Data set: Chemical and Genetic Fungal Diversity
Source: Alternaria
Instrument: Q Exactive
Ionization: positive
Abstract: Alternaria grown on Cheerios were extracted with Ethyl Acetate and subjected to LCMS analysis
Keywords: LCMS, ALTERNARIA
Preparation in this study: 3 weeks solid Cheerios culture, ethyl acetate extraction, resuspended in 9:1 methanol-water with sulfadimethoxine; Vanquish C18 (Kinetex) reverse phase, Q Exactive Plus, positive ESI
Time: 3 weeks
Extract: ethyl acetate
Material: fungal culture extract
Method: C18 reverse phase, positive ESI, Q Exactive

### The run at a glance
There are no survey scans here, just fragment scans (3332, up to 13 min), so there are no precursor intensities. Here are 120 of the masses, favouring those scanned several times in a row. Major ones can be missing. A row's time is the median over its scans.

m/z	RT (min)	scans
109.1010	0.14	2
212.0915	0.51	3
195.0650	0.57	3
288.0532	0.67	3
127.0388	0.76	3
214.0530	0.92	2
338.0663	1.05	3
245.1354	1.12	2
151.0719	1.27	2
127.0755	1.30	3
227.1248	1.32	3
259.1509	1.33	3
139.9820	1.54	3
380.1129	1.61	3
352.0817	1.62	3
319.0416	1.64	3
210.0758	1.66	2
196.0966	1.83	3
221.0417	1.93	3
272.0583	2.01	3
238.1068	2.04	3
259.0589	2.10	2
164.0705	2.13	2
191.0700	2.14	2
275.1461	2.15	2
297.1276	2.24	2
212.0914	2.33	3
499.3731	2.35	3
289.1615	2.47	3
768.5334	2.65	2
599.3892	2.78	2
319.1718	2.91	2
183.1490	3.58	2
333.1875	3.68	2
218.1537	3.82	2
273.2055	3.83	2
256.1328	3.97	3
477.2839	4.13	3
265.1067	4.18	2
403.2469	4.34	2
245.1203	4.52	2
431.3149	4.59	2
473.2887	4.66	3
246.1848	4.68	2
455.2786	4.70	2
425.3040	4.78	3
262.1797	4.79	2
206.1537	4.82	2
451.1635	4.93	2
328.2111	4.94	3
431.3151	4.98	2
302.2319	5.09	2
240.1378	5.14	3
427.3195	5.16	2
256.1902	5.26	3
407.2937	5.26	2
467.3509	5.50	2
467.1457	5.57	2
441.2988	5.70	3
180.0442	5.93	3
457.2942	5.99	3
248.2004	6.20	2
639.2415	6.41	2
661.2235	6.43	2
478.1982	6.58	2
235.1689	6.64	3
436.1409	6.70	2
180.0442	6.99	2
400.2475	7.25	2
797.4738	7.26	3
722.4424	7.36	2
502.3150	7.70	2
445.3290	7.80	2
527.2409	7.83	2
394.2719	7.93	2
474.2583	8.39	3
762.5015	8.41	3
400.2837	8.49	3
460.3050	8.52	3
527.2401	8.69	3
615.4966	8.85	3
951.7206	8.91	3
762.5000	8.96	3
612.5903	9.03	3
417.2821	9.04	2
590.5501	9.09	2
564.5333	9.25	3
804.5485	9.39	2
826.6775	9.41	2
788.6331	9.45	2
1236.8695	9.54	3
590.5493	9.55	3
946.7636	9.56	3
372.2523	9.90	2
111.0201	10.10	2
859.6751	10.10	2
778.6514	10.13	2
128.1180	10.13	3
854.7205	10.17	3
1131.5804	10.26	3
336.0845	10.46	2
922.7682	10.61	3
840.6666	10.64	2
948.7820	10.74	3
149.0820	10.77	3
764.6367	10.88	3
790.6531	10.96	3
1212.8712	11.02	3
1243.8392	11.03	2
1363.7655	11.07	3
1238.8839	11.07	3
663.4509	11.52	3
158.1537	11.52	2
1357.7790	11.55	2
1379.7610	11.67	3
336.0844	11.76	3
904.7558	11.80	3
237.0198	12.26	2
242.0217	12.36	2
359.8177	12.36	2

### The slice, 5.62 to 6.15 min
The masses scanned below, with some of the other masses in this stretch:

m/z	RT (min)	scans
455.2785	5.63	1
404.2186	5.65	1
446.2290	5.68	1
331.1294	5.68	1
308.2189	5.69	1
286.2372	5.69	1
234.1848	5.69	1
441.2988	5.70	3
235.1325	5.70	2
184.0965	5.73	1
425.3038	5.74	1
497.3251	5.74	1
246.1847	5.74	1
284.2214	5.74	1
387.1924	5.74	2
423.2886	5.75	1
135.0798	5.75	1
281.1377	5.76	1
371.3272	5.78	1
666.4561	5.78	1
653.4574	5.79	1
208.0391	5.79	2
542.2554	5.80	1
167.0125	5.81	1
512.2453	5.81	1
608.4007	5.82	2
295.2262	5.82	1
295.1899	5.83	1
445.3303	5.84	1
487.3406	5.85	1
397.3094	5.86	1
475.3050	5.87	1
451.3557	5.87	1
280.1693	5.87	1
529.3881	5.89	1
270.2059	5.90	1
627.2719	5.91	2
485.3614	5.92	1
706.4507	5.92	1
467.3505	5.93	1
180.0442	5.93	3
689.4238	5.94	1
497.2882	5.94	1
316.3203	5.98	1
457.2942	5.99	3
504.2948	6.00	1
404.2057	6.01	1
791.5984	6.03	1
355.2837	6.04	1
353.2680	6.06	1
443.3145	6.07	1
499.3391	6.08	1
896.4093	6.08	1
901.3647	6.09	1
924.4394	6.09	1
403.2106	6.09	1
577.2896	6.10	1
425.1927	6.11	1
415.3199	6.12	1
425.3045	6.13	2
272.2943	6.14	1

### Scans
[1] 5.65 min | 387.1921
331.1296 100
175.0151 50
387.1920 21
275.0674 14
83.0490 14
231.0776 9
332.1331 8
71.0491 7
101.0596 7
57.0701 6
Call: Best ion formula, uncertain: C21H27N2O5+.

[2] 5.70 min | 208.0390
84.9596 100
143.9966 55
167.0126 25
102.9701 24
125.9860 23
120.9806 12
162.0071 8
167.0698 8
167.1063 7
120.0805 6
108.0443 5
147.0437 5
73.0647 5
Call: Reads as inorganic or metal-containing ion. A better scan would help confirm this.

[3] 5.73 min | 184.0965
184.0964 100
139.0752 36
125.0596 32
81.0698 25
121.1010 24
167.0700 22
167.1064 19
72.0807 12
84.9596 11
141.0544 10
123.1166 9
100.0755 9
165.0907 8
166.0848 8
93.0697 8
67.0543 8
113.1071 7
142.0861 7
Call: C9H14NO3+; most likely C9H13NO3 as [M+H]+. No structure assigned.
Peaks:
  184.0964 C9H14NO3+ (precursor)
  167.0700 C9H11O3+
  142.0861 C7H12NO2+
  141.0544 C7H9O3+
  139.0752 C8H11O2+
  125.0596 C7H9O2+
  100.0755 C5H10NO+
  93.0697 C7H9+
  81.0698 C6H9+
  72.0807 C4H10N+
  67.0543 C5H7+
Structure candidates for C9H13NO3 [M+H]+, most likely first:
  3-Aipta, CC(=O)C1=C(O)C(C(C)C)NC1=O, p=19%
  not listed, p=81%

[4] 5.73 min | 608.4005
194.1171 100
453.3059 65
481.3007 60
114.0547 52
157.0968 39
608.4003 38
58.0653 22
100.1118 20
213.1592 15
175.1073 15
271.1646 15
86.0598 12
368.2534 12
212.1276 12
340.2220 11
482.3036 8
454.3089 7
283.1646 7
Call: The ion is C31H54N5O7+. Likely class: Peptidomimetics.
Peaks:
  608.4003 C31H54N5O7+ (precursor)
  481.3007 C24H41N4O6+
  453.3059 C23H41N4O5+
  368.2534 C19H34N3O4+
  340.2220 C17H30N3O4+
  283.1646 C14H23N2O4+
  271.1646 C13H23N2O4+
  213.1592 C11H21N2O2+
  212.1276 C11H18NO3+
  194.1171 C11H16NO2+
  175.1073 C7H15N2O3+
  157.0968 C7H13N2O2+
  114.0547 C5H8NO2+
  100.1118 C6H14N+
  86.0598 C4H8NO+
  58.0653 C3H8N+

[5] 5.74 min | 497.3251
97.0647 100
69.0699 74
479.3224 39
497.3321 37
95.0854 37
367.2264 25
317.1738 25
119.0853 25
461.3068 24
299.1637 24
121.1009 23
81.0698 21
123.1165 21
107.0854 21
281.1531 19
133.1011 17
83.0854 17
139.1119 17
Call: Best ion formula, uncertain: C31H45O5+.
Peaks:
  367.2264 C24H31O3+
  317.1738 C19H25O4+
  299.1637 C19H23O3+
  281.1531 C19H21O2+
  139.1119 C9H15O+
  133.1011 C10H13+
  123.1165 C9H15+
  121.1009 C9H13+
  119.0853 C9H11+
  107.0854 C8H11+
  97.0647 C6H9O+
  95.0854 C7H11+
  83.0854 C6H11+
  81.0698 C6H9+
  69.0699 C5H9+

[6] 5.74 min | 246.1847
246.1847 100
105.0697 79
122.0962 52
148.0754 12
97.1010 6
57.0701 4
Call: The ion is C16H24NO+.
Peaks:
  246.1847 C16H24NO+ (precursor)
  148.0754 C9H10NO+
  122.0962 C8H12N+
  105.0697 C8H9+
  97.1010 C7H13+
  57.0701 C4H9+

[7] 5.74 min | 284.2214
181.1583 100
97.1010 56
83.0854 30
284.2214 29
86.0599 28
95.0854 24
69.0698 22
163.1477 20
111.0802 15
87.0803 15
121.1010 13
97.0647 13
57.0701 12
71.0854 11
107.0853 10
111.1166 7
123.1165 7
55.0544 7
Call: The ion is C16H30NO3+.
Peaks:
  284.2214 C16H30NO3+ (precursor)
  181.1583 C12H21O+
  163.1477 C12H19+
  123.1165 C9H15+
  121.1010 C9H13+
  111.1166 C8H15+
  111.0802 C7H11O+
  107.0853 C8H11+
  97.1010 C7H13+
  97.0647 C6H9O+
  95.0854 C7H11+
  87.0803 C5H11O+
  86.0599 C4H8NO+
  83.0854 C6H11+
  71.0854 C5H11+
  69.0698 C5H9+
  57.0701 C4H9+
  55.0544 C4H7+

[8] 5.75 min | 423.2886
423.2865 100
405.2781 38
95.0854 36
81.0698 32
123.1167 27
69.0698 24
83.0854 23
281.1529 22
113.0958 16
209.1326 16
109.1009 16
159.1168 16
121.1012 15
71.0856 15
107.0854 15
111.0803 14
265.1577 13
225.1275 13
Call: The ion is C28H39O3+.
Peaks:
  423.2865 C28H39O3+ (precursor)
  405.2781 C28H37O2+
  281.1529 C19H21O2+
  265.1577 C19H21O+
  225.1275 C16H17O+
  209.1326 C16H17+
  159.1168 C12H15+
  123.1167 C9H15+
  121.1012 C9H13+
  113.0958 C7H13O+
  111.0803 C7H11O+
  109.1009 C8H13+
  107.0854 C8H11+
  95.0854 C7H11+
  83.0854 C6H11+
  81.0698 C6H9+
  71.0856 C5H11+
  69.0698 C5H9+

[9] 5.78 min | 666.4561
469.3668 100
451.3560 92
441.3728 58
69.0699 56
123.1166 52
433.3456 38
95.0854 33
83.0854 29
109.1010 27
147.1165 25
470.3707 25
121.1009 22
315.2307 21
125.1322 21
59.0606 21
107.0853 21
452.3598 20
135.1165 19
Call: C37H64NO9+; most likely C37H60O9 as [M+NH4]+. No structure assigned.
Peaks:
  469.3668 C31H49O3+
  441.3728 C30H49O2+
  315.2307 C21H31O2+
  147.1165 C11H15+
  135.1165 C10H15+
  125.1322 C9H17+
  123.1166 C9H15+
  121.1009 C9H13+
  109.1010 C8H13+
  107.0853 C8H11+
  95.0854 C7H11+
  83.0854 C6H11+
  69.0699 C5H9+

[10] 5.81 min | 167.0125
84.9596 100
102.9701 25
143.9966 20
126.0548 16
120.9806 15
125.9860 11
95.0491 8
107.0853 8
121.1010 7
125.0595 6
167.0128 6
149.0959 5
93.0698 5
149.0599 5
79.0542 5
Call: Reads as calcium adduct ion (CaC5H7N2O2+).

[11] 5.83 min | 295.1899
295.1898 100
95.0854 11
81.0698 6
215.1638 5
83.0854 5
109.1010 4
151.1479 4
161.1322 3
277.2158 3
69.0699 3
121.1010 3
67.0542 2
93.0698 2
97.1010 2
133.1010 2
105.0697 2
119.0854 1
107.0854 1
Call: C17H27O4+; most likely C17H26O4 as [M+H]+. No structure assigned.
Peaks:
  295.1898 C17H27O4+ (precursor)
  215.1638 C12H23O3+
  161.1322 C12H17+
  151.1479 C11H19+
  133.1010 C10H13+
  121.1010 C9H13+
  119.0854 C9H11+
  109.1010 C8H13+
  107.0854 C8H11+
  105.0697 C8H9+
  97.1010 C7H13+
  95.0854 C7H11+
  93.0698 C7H9+
  83.0854 C6H11+
  81.0698 C6H9+
  69.0699 C5H9+
  67.0542 C5H7+
Structure candidates for C17H26O4 [M+H]+, most likely first:
  4-methoxy-6-(10-oxoundecyl)pyran-2-one, COc1cc(CCCCCCCCCC(C)=O)oc(=O)c1, p=13%
  CCCCCCCCCCC(=O)Cc1cc(O)cc(=O)o1 (in silico), p=9%
  Agglomerin C, C=C1OC(=O)C(C(=O)CCCCCCCCCCC)=C1O, p=5%
  not listed, p=73%

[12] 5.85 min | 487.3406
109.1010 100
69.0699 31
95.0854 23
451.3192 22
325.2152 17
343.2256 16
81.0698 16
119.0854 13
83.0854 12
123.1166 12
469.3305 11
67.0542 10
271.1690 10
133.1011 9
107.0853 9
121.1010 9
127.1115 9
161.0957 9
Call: The ion is C30H47O5+.
Peaks:
  469.3305 C30H45O4+
  451.3192 C30H43O3+
  343.2256 C22H31O3+
  325.2152 C22H29O2+
  271.1690 C18H23O2+
  161.0957 C11H13O+
  133.1011 C10H13+
  127.1115 C8H15O+
  123.1166 C9H15+
  121.1010 C9H13+
  119.0854 C9H11+
  109.1010 C8H13+
  107.0853 C8H11+
  95.0854 C7H11+
  83.0854 C6H11+
  81.0698 C6H9+
  69.0699 C5H9+
  67.0542 C5H7+

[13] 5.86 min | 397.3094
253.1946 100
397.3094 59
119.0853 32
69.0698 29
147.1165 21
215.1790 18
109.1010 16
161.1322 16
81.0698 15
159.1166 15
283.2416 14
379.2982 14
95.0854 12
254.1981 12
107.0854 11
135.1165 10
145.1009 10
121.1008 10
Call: The ion is C27H41O2+.
Peaks:
  397.3094 C27H41O2+ (precursor)
  379.2982 C27H39O+
  283.2416 C21H31+
  253.1946 C19H25+
  215.1790 C16H23+
  161.1322 C12H17+
  159.1166 C12H15+
  147.1165 C11H15+
  145.1009 C11H13+
  135.1165 C10H15+
  121.1008 C9H13+
  119.0853 C9H11+
  109.1010 C8H13+
  107.0854 C8H11+
  95.0854 C7H11+
  81.0698 C6H9+
  69.0698 C5H9+

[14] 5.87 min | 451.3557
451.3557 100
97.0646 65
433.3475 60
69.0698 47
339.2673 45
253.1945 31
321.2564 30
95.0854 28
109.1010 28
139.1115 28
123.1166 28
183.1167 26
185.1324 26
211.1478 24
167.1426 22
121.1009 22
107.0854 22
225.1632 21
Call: The ion is C31H47O2+.
Peaks:
  451.3557 C31H47O2+ (precursor)
  339.2673 C24H35O+
  321.2564 C24H33+
  253.1945 C19H25+
  225.1632 C17H21+
  211.1478 C16H19+
  185.1324 C14H17+
  183.1167 C14H15+
  167.1426 C11H19O+
  139.1115 C9H15O+
  123.1166 C9H15+
  121.1009 C9H13+
  109.1010 C8H13+
  107.0854 C8H11+
  97.0646 C6H9O+
  95.0854 C7H11+
  69.0698 C5H9+

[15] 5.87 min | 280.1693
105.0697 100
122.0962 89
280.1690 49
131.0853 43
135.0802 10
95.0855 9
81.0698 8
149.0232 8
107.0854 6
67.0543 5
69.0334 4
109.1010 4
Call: C19H22NO+; most likely C19H21NO as [M+H]+. No structure assigned.
Peaks:
  280.1690 C19H22NO+ (precursor)
  135.0802 C9H11O+
  131.0853 C10H11+
  122.0962 C8H12N+
  109.1010 C8H13+
  107.0854 C8H11+
  105.0697 C8H9+
  95.0855 C7H11+
  81.0698 C6H9+
  69.0334 C4H5O+
  67.0543 C5H7+
Structure candidates for C19H21NO [M+H]+, most likely first:
  2-(2,3-dihydro-1H-inden-5-yl)-N-(2-phenylethyl)acetamide, O=C(Cc1ccc2c(c1)CCC2)NCCc1ccccc1, p=13%
  not listed, p=87%

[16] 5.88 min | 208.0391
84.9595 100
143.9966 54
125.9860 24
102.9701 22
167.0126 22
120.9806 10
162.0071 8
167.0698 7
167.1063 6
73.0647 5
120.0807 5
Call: Reads as inorganic or metal-containing ion. A better scan would help confirm this.

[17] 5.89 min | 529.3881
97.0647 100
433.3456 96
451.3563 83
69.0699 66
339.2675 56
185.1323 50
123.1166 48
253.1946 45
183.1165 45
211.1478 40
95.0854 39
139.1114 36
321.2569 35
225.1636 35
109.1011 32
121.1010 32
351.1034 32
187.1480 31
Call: C33H53O5+; most likely C33H52O5 as [M+H]+. No structure assigned.
Peaks:
  451.3563 C31H47O2+
  433.3456 C31H45O+
  339.2675 C24H35O+
  321.2569 C24H33+
  253.1946 C19H25+
  225.1636 C17H21+
  211.1478 C16H19+
  187.1480 C14H19+
  185.1323 C14H17+
  183.1165 C14H15+
  139.1114 C9H15O+
  123.1166 C9H15+
  121.1010 C9H13+
  109.1011 C8H13+
  97.0647 C6H9O+
  95.0854 C7H11+
  69.0699 C5H9+

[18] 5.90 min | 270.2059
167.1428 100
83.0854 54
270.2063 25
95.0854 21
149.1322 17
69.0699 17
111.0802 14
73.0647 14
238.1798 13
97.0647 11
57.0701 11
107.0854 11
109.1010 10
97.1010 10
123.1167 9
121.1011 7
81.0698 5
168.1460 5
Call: The ion is C15H28NO3+.
Peaks:
  270.2063 C15H28NO3+ (precursor)
  238.1798 C14H24NO2+
  167.1428 C11H19O+
  149.1322 C11H17+
  123.1167 C9H15+
  121.1011 C9H13+
  111.0802 C7H11O+
  109.1010 C8H13+
  107.0854 C8H11+
  97.1010 C7H13+
  97.0647 C6H9O+
  95.0854 C7H11+
  83.0854 C6H11+
  81.0698 C6H9+
  73.0647 C4H9O+
  69.0699 C5H9+
  57.0701 C4H9+

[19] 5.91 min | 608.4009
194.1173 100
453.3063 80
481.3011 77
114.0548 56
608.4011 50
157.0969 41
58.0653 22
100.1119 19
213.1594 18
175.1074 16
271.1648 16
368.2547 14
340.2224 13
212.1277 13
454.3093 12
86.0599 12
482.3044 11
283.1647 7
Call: C31H54N5O7+; most likely C31H53N5O7 as [M+H]+. No structure assigned. Likely class: Peptidomimetics.
Peaks:
  608.4011 C31H54N5O7+ (precursor)
  481.3011 C24H41N4O6+
  453.3063 C23H41N4O5+
  368.2547 C19H34N3O4+
  340.2224 C17H30N3O4+
  283.1647 C14H23N2O4+
  271.1648 C13H23N2O4+
  213.1594 C11H21N2O2+
  212.1277 C11H18NO3+
  194.1173 C11H16NO2+
  175.1074 C7H15N2O3+
  157.0969 C7H13N2O2+
  114.0548 C5H8NO2+
  100.1119 C6H14N+
  86.0599 C4H8NO+
  58.0653 C3H8N+
Structure candidates for C31H53N5O7 [M+H]+, most likely first:
  CCC(C)C1NC(=O)C2CCCN2C(=O)C(C(C)CC)OC(=O)CCNC(=O)C(C)N(C)C(=O)C(C(C)CC)N(C)C1=O, p=7%
  CCC(C)C1N=C(O)C2CCCN2C(=O)C(CC(C)C)OC(=O)CCN=C(O)C(C)N(C)C(=O)C(C(C)CC)N(C)C1=O, p=6%
  not listed, p=87%

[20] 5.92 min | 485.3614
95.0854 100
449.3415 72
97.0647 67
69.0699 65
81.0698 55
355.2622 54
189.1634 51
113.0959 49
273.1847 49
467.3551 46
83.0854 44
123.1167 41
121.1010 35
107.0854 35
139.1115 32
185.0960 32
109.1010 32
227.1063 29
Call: The ion is C31H49O4+.
Peaks:
  449.3415 C31H45O2+
  355.2622 C24H35O2+
  273.1847 C18H25O2+
  227.1063 C15H15O2+
  189.1634 C14H21+
  185.0960 C13H13O+
  139.1115 C9H15O+
  123.1167 C9H15+
  121.1010 C9H13+
  113.0959 C7H13O+
  109.1010 C8H13+
  107.0854 C8H11+
  97.0647 C6H9O+
  95.0854 C7H11+
  83.0854 C6H11+
  81.0698 C6H9+
  69.0699 C5H9+

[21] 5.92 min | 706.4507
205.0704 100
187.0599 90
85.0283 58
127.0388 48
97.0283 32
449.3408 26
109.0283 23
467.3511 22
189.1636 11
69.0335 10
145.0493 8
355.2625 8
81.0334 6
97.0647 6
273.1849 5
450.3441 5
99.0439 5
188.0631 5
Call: C39H64NO10+; most likely C39H60O10 as [M+NH4]+. No structure assigned. Likely class: Prenol lipids.
Peaks:
  467.3511 C31H47O3+
  449.3408 C31H45O2+
  355.2625 C24H35O2+
  273.1849 C18H25O2+
  205.0704 C8H13O6+
  189.1636 C14H21+
  187.0599 C8H11O5+
  145.0493 C6H9O4+
  127.0388 C6H7O3+
  109.0283 C6H5O2+
  99.0439 C5H7O2+
  97.0647 C6H9O+
  97.0283 C5H5O2+
  85.0283 C4H5O2+
  81.0334 C5H5O+
  69.0335 C4H5O+
Structure candidates for C39H60O10 [M+NH4]+, most likely first:
  Daedaleaside d, C=C(CCC(C(=O)OC1OC(CO)C(O)C(O)C1O)C1C(OC(C)=O)CC2(C)C3=C(CCC12C)C1(C)CCC(=O)C(C)(C)C1CC3)C(C)C, p=21%
  not listed, p=79%

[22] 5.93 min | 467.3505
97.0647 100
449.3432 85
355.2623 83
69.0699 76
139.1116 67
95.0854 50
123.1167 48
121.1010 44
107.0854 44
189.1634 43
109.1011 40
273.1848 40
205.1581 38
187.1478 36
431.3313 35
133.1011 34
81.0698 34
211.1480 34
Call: The ion is C31H47O3+.
Peaks:
  431.3313 C31H43O+
  355.2623 C24H35O2+
  273.1848 C18H25O2+
  211.1480 C16H19+
  205.1581 C14H21O+
  189.1634 C14H21+
  187.1478 C14H19+
  139.1116 C9H15O+
  133.1011 C10H13+
  123.1167 C9H15+
  121.1010 C9H13+
  109.1011 C8H13+
  107.0854 C8H11+
  97.0647 C6H9O+
  95.0854 C7H11+
  81.0698 C6H9+
  69.0699 C5H9+

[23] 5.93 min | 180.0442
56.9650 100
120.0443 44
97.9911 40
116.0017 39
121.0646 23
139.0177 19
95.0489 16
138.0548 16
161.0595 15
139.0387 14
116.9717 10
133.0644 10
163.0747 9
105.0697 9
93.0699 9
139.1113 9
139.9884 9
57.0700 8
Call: Reads as calcium adduct ion (CaC6H10N3O+). A better scan would help confirm this.

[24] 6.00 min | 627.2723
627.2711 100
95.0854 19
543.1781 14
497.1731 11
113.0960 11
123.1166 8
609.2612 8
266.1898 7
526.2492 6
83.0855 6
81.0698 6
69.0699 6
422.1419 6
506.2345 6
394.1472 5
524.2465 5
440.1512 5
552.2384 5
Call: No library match. Formula: undetermined. Mass differences fit H2O to 609.2612. By mass alone: 123.1166 C9H15+, 113.0960 C7H13O+, 95.0854 C7H11+, 83.0855 C6H11+, 81.0698 C6H9+, 69.0699 C5H9+.

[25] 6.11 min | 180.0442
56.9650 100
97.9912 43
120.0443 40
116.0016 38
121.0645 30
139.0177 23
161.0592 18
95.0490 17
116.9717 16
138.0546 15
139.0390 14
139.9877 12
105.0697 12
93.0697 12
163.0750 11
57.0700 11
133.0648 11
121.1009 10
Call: Reads as calcium adduct ion (CaC6H10N3O+). A better scan would help confirm this.

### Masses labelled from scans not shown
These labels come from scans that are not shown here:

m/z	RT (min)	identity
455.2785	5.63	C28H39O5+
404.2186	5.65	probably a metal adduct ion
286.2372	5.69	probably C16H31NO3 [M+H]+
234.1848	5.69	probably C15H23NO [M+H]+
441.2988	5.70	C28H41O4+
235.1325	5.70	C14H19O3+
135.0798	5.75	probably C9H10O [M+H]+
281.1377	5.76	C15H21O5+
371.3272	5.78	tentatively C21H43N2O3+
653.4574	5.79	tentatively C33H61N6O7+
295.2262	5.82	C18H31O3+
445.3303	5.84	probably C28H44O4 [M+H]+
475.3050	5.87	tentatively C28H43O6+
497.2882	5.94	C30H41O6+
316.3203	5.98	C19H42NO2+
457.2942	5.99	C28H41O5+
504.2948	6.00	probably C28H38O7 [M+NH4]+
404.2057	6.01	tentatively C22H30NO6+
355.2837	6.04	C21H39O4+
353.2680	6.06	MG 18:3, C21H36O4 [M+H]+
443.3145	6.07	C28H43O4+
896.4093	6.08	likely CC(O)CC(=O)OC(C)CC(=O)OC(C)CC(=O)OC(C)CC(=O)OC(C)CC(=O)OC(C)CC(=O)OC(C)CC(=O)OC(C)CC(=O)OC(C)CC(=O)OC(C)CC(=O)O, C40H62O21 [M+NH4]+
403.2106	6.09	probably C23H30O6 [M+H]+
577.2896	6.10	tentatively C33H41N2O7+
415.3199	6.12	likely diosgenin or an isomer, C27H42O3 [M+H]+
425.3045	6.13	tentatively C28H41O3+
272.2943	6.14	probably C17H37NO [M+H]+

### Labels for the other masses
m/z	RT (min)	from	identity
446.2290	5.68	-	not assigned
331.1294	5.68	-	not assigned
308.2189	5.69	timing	probably [M+Na]+ of the molecule that gives 286.2372 (C16H31NO3)
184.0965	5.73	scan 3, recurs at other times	probably C9H13NO3 [M+H]+ (perhaps background, or a peak's tail)
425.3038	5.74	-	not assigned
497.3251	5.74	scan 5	tentatively C31H45O5+
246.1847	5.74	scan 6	C16H24NO+
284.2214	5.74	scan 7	C16H30NO3+
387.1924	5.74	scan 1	tentatively C21H27N2O5+
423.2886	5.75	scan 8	C28H39O3+
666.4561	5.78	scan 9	probably C37H60O9 [M+NH4]+
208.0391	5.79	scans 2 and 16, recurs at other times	probably an inorganic or metal-containing ion (perhaps background, or a peak's tail)
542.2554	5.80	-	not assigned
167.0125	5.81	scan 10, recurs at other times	probably a calcium adduct ion (perhaps background, or a peak's tail)
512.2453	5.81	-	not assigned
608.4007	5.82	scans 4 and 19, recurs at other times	probably C31H53N5O7 [M+H]+ (perhaps background, or a peak's tail)
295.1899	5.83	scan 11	probably C17H26O4 [M+H]+
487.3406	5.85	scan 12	C30H47O5+
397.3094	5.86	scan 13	C27H41O2+
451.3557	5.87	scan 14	C31H47O2+
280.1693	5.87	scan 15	probably C19H21NO [M+H]+
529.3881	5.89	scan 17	probably C33H52O5 [M+H]+
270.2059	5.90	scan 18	C15H28NO3+
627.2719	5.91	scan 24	not assigned
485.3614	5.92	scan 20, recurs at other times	C31H49O4+ (perhaps background, or a peak's tail)
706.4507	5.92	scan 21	probably C39H60O10 [M+NH4]+
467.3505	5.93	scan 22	C31H47O3+
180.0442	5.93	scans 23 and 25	probably a calcium adduct ion
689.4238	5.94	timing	probably [M+H]+ of the molecule that gives 706.4507 (C39H60O10)
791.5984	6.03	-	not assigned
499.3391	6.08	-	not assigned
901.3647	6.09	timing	probably [M+Na]+ of the molecule that gives 896.4093 (C40H62O21)
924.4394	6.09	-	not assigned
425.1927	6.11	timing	probably [M+Na]+ of the molecule that gives 403.2106 (C23H30O6)

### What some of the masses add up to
- At 5.69 min, 2 masses probably come from one molecule, C16H31NO3: 286.2372 [M+H]+ and 308.2189 [M+Na]+.
- At 5.92 min, 2 masses probably come from one molecule, C39H60O10: 706.4507 [M+NH4]+ and 689.4238 [M+H]+.
- At 6.08 min, 2 masses probably come from one molecule, likely CC(O)CC(=O)OC(C)CC(=O)OC(C)CC(=O)OC(C)CC(=O)OC(C)CC(=O)OC(C)CC(=O)OC(C)CC(=O)OC(C)CC(=O)OC(C)CC(=O)OC(C)CC(=O)O (C40H62O21): 896.4093 [M+NH4]+ and 901.3647 [M+Na]+.
- At 6.09 min, 2 masses probably come from one molecule, C23H30O6: 403.2106 [M+H]+ and 425.1927 [M+Na]+.